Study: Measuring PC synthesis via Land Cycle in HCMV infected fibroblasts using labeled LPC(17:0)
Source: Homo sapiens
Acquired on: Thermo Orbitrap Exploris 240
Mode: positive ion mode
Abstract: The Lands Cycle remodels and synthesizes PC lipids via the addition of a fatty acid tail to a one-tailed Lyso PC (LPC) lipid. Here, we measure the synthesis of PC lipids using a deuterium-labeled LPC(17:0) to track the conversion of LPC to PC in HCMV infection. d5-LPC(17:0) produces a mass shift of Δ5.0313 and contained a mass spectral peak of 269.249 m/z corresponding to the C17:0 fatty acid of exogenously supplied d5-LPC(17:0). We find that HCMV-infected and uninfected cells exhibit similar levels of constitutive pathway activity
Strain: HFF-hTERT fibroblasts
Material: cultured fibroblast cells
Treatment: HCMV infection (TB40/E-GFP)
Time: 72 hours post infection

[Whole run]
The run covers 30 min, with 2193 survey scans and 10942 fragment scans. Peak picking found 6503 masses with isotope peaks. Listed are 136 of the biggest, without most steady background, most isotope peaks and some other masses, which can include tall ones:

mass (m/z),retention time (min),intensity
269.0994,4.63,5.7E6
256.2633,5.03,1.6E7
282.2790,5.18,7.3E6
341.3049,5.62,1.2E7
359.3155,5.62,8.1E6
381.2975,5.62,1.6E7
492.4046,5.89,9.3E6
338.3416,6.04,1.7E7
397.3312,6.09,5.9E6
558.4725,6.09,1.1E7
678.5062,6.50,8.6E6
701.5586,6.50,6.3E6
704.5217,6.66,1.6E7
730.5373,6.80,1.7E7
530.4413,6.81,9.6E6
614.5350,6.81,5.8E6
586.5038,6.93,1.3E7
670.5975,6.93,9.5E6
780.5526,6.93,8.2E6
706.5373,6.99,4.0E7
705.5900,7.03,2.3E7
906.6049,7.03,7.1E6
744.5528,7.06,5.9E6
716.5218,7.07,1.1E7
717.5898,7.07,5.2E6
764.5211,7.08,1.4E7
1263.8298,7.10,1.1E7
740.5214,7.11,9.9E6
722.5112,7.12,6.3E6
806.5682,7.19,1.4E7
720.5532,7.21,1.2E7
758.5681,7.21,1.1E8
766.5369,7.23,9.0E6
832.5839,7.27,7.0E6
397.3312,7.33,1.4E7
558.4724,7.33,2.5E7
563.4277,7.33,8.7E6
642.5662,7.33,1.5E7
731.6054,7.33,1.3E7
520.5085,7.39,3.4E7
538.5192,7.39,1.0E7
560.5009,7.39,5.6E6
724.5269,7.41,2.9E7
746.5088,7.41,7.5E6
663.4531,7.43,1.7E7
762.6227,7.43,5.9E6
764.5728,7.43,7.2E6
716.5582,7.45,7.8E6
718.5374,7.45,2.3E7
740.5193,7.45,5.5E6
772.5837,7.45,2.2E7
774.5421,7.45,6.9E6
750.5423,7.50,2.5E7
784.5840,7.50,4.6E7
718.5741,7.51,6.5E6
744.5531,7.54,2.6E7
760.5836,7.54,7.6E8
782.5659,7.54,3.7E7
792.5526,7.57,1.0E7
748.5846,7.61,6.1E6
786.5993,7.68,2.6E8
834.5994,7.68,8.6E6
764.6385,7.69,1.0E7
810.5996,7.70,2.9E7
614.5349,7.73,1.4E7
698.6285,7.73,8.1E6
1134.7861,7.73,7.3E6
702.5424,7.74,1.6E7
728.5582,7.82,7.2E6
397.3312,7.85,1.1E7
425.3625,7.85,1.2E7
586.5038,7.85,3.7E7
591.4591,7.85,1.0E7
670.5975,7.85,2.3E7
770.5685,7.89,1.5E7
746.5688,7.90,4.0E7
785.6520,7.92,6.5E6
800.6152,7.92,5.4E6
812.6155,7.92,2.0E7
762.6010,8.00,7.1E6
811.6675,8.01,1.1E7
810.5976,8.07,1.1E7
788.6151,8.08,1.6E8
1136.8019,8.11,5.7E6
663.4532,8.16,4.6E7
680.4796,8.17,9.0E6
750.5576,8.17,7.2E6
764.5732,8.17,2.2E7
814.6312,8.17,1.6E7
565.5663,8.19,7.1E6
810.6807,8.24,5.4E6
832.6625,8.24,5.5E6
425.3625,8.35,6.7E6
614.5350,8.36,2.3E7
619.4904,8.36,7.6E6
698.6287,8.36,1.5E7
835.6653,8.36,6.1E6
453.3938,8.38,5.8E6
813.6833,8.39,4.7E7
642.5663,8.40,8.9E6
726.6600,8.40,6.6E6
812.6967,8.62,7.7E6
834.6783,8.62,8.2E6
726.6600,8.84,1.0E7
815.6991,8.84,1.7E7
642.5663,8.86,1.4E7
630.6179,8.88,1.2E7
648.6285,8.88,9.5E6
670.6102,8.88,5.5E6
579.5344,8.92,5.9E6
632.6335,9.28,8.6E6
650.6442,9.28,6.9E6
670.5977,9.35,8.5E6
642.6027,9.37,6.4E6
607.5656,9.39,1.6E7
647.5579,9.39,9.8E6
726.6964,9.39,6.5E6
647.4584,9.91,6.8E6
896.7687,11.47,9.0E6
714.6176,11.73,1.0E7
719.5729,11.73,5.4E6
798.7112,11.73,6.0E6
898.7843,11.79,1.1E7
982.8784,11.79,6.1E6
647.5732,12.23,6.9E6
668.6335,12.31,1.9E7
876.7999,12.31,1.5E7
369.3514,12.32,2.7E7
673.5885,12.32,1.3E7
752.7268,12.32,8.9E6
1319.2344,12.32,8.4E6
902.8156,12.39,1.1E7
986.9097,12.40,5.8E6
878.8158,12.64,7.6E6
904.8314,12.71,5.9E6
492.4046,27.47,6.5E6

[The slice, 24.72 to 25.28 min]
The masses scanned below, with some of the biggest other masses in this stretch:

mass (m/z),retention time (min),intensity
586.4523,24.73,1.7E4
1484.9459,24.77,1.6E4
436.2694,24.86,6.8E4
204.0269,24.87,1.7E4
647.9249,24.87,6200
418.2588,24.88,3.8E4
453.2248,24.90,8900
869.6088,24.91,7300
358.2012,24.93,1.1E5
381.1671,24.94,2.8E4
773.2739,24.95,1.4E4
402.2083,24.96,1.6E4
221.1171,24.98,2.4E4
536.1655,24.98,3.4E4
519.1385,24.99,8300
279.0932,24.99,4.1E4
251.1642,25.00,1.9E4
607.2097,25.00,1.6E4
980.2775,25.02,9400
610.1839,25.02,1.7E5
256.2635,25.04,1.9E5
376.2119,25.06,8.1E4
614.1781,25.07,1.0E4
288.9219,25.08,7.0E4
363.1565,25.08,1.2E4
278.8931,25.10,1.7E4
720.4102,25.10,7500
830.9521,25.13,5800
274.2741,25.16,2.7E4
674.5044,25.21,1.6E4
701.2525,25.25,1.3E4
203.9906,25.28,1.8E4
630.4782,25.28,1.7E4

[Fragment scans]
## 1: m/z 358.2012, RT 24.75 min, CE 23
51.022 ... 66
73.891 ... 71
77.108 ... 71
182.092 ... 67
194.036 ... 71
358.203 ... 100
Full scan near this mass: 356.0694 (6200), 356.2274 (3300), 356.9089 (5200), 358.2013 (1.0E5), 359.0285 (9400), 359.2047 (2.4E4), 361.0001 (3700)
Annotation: Tentative composition C21H28NO4+. A better scan would help confirm this.

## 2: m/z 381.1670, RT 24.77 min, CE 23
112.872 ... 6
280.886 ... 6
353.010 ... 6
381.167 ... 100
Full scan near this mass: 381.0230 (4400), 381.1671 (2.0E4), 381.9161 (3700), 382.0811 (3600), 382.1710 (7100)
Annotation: Tentative composition C21H26NaO5+. This ion alone may not settle the call.

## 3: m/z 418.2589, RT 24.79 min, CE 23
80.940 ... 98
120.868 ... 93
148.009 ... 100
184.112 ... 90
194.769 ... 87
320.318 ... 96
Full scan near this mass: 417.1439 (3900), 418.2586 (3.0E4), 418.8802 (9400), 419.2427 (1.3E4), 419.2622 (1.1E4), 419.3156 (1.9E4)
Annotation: Tentative composition C24H36NO5+. This ion alone may not settle the call. Some main peaks are unassigned, so the spectrum may be mixed.

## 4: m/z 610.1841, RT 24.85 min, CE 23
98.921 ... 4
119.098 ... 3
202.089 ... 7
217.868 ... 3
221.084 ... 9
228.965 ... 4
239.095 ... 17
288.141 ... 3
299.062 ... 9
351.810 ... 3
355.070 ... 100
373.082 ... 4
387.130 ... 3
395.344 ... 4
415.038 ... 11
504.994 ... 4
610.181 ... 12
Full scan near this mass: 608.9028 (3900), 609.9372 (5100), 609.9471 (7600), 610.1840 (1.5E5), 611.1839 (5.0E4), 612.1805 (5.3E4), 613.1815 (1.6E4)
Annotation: Likely siloxane background ion.

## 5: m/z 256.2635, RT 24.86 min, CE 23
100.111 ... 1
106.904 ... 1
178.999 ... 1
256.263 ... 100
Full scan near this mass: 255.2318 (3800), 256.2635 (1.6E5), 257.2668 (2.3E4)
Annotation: Tentative composition C16H34NO+. This ion alone may not settle the call.

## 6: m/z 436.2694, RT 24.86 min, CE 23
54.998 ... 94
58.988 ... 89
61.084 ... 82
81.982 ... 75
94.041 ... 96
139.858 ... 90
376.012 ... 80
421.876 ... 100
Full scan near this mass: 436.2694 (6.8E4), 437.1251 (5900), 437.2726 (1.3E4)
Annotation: Tentative composition C24H38NO6+. A better scan would help confirm this. Some main peaks are unassigned, so the spectrum may be mixed.

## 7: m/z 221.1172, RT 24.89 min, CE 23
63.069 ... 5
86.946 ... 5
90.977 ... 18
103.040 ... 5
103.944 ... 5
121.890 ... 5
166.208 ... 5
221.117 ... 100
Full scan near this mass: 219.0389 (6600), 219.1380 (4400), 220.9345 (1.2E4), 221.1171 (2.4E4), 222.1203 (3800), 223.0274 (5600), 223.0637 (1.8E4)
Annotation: Tentative composition C13H17O3+. May be an in-source fragment.

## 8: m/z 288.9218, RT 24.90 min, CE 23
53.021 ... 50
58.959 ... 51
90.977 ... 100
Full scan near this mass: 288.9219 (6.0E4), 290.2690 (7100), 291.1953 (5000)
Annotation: Likely inorganic or metal-containing ion. A better scan would help confirm this.

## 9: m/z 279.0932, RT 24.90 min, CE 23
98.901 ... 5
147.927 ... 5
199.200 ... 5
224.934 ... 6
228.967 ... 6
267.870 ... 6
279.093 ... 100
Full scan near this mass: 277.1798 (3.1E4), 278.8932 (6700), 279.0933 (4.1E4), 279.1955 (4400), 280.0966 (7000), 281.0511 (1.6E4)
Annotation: Tentative composition C18H16OP+. A better scan would help confirm this.

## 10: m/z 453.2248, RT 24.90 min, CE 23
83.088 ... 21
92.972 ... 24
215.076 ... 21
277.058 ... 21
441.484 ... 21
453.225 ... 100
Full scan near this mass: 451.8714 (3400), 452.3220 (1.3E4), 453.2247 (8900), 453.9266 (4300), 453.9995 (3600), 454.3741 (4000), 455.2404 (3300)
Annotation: Tentative composition C25H34NaO6+. A better scan would help confirm this. Some main peaks are unassigned, so the spectrum may be mixed.

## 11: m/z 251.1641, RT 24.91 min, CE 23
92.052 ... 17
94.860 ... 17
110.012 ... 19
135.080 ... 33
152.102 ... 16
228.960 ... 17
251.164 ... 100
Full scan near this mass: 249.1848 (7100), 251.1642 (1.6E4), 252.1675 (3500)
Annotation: Tentative composition C15H23O3+.

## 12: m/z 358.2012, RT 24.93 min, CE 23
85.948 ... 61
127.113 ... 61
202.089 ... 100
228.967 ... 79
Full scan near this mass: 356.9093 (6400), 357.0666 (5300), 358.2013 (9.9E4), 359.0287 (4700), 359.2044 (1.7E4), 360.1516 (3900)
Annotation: Tentative composition C21H28NO4+. A better scan would help confirm this. Some main peaks are unassigned, so the spectrum may be mixed.

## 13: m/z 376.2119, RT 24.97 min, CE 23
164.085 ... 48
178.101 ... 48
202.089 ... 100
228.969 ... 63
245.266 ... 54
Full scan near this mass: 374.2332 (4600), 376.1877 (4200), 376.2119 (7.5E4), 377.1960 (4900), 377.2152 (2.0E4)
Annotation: Tentative composition C21H30NO5+. A better scan would help confirm this. Some main peaks are unassigned, so the spectrum may be mixed.

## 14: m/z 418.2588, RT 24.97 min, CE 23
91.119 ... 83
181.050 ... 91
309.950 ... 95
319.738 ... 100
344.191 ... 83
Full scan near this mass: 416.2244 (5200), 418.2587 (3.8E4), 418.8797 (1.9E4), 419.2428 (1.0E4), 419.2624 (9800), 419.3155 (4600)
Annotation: Tentative composition C24H36NO5+. This ion alone may not settle the call. Some main peaks are unassigned, so the spectrum may be mixed.

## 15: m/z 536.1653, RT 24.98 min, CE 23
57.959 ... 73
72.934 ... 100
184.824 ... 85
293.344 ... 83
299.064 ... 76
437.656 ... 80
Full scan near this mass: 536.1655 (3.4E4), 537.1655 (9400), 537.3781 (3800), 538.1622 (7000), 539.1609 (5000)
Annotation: Likely siloxane background ion. A better scan would help confirm this.

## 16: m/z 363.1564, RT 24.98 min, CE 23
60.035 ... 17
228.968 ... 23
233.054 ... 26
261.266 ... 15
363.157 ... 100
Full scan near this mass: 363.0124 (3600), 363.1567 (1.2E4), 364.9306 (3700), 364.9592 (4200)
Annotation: Tentative composition C21H24NaO4+. This ion alone may not settle the call.

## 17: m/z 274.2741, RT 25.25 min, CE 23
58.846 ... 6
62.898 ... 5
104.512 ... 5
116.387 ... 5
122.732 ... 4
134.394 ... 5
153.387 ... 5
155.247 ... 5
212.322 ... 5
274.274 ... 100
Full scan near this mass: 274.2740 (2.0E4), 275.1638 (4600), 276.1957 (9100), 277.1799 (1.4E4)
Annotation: Tentative composition C16H36NO2+. A better scan would help confirm this.

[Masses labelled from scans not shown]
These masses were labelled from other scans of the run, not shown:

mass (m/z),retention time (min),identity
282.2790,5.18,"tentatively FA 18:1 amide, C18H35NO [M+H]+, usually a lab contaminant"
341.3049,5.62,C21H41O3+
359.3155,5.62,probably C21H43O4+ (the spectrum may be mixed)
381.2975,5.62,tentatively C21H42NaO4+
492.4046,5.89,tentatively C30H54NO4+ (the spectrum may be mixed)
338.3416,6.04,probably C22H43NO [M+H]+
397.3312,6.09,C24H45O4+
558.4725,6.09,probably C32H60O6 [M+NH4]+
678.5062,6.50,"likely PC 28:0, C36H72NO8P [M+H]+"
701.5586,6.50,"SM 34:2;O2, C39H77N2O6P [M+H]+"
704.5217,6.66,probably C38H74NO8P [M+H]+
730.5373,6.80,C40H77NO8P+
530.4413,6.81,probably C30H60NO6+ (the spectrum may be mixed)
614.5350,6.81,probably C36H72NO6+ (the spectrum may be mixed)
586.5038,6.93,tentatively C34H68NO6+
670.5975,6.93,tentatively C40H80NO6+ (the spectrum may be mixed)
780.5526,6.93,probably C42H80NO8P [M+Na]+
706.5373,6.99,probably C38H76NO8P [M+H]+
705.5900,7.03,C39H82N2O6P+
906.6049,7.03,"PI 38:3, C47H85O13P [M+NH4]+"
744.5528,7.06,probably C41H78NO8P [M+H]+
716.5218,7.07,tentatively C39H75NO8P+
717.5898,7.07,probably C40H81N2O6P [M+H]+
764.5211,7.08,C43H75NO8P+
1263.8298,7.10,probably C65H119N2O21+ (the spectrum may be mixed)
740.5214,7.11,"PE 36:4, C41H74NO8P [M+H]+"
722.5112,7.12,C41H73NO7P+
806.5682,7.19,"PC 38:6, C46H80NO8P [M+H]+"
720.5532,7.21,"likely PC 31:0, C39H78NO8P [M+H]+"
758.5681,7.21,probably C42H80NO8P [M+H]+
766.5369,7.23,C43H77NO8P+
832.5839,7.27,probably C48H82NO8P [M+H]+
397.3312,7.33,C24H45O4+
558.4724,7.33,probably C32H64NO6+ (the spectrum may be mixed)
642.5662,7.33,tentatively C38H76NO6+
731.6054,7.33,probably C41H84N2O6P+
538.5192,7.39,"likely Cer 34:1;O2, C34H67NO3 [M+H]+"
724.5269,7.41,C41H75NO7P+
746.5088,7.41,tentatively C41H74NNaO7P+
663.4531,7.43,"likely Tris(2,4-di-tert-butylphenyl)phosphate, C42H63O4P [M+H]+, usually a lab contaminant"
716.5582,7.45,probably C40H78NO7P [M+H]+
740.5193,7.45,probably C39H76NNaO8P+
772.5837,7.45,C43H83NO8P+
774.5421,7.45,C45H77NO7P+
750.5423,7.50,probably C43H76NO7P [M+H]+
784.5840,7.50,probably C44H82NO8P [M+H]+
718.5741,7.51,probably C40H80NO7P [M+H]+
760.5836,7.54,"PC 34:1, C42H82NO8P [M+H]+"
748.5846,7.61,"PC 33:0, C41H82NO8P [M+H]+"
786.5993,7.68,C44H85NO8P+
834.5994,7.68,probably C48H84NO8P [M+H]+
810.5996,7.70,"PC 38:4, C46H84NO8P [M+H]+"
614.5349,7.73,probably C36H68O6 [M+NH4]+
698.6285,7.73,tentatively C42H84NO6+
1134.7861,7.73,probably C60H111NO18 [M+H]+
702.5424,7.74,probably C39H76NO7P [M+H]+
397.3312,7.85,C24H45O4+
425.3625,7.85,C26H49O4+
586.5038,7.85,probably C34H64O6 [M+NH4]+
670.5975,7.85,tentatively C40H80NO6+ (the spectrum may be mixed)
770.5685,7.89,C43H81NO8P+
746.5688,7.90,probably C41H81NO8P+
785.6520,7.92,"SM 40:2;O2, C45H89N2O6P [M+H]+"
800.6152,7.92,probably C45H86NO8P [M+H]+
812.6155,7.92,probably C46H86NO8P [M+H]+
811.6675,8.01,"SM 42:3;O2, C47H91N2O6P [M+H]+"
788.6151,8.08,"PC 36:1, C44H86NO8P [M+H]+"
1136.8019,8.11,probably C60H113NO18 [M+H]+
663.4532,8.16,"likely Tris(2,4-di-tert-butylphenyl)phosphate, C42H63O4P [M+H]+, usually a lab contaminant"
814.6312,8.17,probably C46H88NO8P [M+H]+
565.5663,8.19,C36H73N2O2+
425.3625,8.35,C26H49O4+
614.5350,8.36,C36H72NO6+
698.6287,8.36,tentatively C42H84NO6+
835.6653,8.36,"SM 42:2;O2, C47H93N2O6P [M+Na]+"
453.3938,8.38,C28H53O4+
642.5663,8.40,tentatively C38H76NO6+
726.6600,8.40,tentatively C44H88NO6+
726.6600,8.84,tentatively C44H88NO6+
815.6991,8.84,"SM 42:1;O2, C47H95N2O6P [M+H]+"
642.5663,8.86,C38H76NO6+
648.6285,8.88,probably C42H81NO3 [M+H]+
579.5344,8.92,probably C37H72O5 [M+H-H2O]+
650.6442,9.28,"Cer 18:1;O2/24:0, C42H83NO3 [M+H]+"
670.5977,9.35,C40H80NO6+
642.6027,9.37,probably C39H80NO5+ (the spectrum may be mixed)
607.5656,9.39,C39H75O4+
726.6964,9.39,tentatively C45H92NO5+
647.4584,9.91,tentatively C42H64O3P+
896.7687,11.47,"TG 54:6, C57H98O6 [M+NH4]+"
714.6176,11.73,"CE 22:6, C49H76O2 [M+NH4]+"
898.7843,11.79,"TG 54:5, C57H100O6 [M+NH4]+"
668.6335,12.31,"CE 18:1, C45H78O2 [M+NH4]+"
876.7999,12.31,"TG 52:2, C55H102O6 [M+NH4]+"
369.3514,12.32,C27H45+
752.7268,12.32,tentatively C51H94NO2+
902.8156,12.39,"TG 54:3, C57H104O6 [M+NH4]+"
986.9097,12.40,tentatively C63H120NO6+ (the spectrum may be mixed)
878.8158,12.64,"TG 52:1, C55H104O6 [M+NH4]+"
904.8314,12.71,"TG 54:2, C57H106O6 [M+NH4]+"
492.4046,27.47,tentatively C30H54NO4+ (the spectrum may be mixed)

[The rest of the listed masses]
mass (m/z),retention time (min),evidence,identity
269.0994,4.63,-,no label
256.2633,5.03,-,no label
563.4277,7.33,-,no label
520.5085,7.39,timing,probably [M+H-H2O]+ of the molecule that gives 538.5192 (likely Cer 34:1;O2)
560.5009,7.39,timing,probably [M+Na]+ of the molecule that gives 538.5192 (likely Cer 34:1;O2)
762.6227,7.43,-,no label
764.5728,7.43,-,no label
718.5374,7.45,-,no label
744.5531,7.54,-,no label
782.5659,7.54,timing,probably [M+Na]+ of the molecule that gives 760.5836 (PC 34:1)
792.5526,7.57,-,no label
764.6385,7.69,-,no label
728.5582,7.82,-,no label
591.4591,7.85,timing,probably [M+Na]+ of the molecule that gives 586.5038 (C34H64O6)
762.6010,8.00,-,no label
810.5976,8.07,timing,probably [M+Na]+ of the molecule that gives 788.6151 (PC 36:1)
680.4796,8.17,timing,"probably [M+NH4]+ of the molecule that gives 663.4532 (likely Tris(2,4-di-tert-butylphenyl)phosphate), usually a lab contaminant"
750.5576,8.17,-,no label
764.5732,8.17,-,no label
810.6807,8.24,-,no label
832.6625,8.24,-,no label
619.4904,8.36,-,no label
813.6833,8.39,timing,probably [M+H]+ of the molecule that gives 835.6653 (SM 42:2;O2)
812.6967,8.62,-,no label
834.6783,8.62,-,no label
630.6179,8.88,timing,probably [M+H-H2O]+ of the molecule that gives 648.6285 (C42H81NO3)
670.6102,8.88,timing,probably [M+Na]+ of the molecule that gives 648.6285 (C42H81NO3)
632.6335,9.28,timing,probably [M+H-H2O]+ of the molecule that gives 650.6442 (Cer 18:1;O2/24:0)
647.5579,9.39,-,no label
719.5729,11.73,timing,probably [M+Na]+ of the molecule that gives 714.6176 (CE 22:6)
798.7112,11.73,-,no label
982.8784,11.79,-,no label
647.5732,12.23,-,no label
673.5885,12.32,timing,probably [M+Na]+ of the molecule that gives 668.6335 (CE 18:1)
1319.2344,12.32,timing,probably [2M+NH4]+ of the molecule that gives 668.6335 (CE 18:1)
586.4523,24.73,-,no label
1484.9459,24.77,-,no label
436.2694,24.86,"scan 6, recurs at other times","tentatively C24H38NO6+ (the spectrum may be mixed) (perhaps background, or a peak's tail)"
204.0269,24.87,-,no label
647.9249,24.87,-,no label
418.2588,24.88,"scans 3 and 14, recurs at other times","tentatively C24H36NO5+ (the spectrum may be mixed) (perhaps background, or a peak's tail)"
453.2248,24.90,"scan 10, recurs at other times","tentatively C25H34NaO6+ (the spectrum may be mixed) (perhaps background, or a peak's tail)"
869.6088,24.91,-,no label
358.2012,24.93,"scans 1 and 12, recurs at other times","tentatively C21H28NO4+ (perhaps background, or a peak's tail)"
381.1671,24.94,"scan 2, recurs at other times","tentatively C21H26NaO5+ (perhaps background, or a peak's tail)"
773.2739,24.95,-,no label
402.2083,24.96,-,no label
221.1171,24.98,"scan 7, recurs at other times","tentatively C13H17O3+ (perhaps background, or a peak's tail)"
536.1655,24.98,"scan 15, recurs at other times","probably a siloxane background ion (perhaps background, or a peak's tail)"
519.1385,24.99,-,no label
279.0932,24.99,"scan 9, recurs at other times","tentatively C18H16OP+ (perhaps background, or a peak's tail)"
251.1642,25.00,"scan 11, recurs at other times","tentatively C15H23O3+ (perhaps background, or a peak's tail)"
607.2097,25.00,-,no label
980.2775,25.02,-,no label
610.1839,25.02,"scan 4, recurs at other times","probably a siloxane background ion (perhaps background, or a peak's tail)"
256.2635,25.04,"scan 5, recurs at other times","tentatively C16H34NO+ (perhaps background, or a peak's tail)"
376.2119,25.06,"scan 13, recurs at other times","tentatively C21H30NO5+ (the spectrum may be mixed) (perhaps background, or a peak's tail)"
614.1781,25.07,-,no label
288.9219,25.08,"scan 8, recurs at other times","probably an inorganic or metal-containing ion (perhaps background, or a peak's tail)"
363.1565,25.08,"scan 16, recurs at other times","tentatively C21H24NaO4+ (perhaps background, or a peak's tail)"
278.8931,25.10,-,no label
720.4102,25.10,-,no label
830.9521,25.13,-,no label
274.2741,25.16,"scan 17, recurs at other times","tentatively C16H36NO2+ (perhaps background, or a peak's tail)"
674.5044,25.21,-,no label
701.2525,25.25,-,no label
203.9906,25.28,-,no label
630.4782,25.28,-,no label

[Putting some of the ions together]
- At 7.39 min, 3 masses probably come from one molecule, likely Cer 34:1;O2 (C34H67NO3): 538.5192 [M+H]+, 560.5009 [M+Na]+ and 520.5085 [M+H-H2O]+.
- At 7.54 min, 2 masses probably come from one molecule, PC 34:1 (C42H82NO8P): 760.5836 [M+H]+ and 782.5659 [M+Na]+.
- At 7.85 min, 2 masses probably come from one molecule, C34H64O6: 586.5038 [M+NH4]+ and 591.4591 [M+Na]+.
- At 8.08 min, 2 masses probably come from one molecule, PC 36:1 (C44H86NO8P): 788.6151 [M+H]+ and 810.5976 [M+Na]+.
- At 8.16 min, 2 masses probably come from one molecule, likely Tris(2,4-di-tert-butylphenyl)phosphate (C42H63O4P), usually a lab contaminant: 663.4532 [M+H]+ and 680.4796 [M+NH4]+.
- At 8.36 min, 2 masses probably come from one molecule, SM 42:2;O2 (C47H93N2O6P): 835.6653 [M+Na]+ and 813.6833 [M+H]+.
- At 8.88 min, 3 masses probably come from one molecule, C42H81NO3: 648.6285 [M+H]+, 670.6102 [M+Na]+ and 630.6179 [M+H-H2O]+.
- At 9.28 min, 2 masses probably come from one molecule, Cer 18:1;O2/24:0 (C42H83NO3): 650.6442 [M+H]+ and 632.6335 [M+H-H2O]+.
- At 11.73 min, 2 masses probably come from one molecule, CE 22:6 (C49H76O2): 714.6176 [M+NH4]+ and 719.5729 [M+Na]+.
- At 12.31 min, 3 masses probably come from one molecule, CE 18:1 (C45H78O2): 668.6335 [M+NH4]+, 673.5885 [M+Na]+ and 1319.2344 [2M+NH4]+.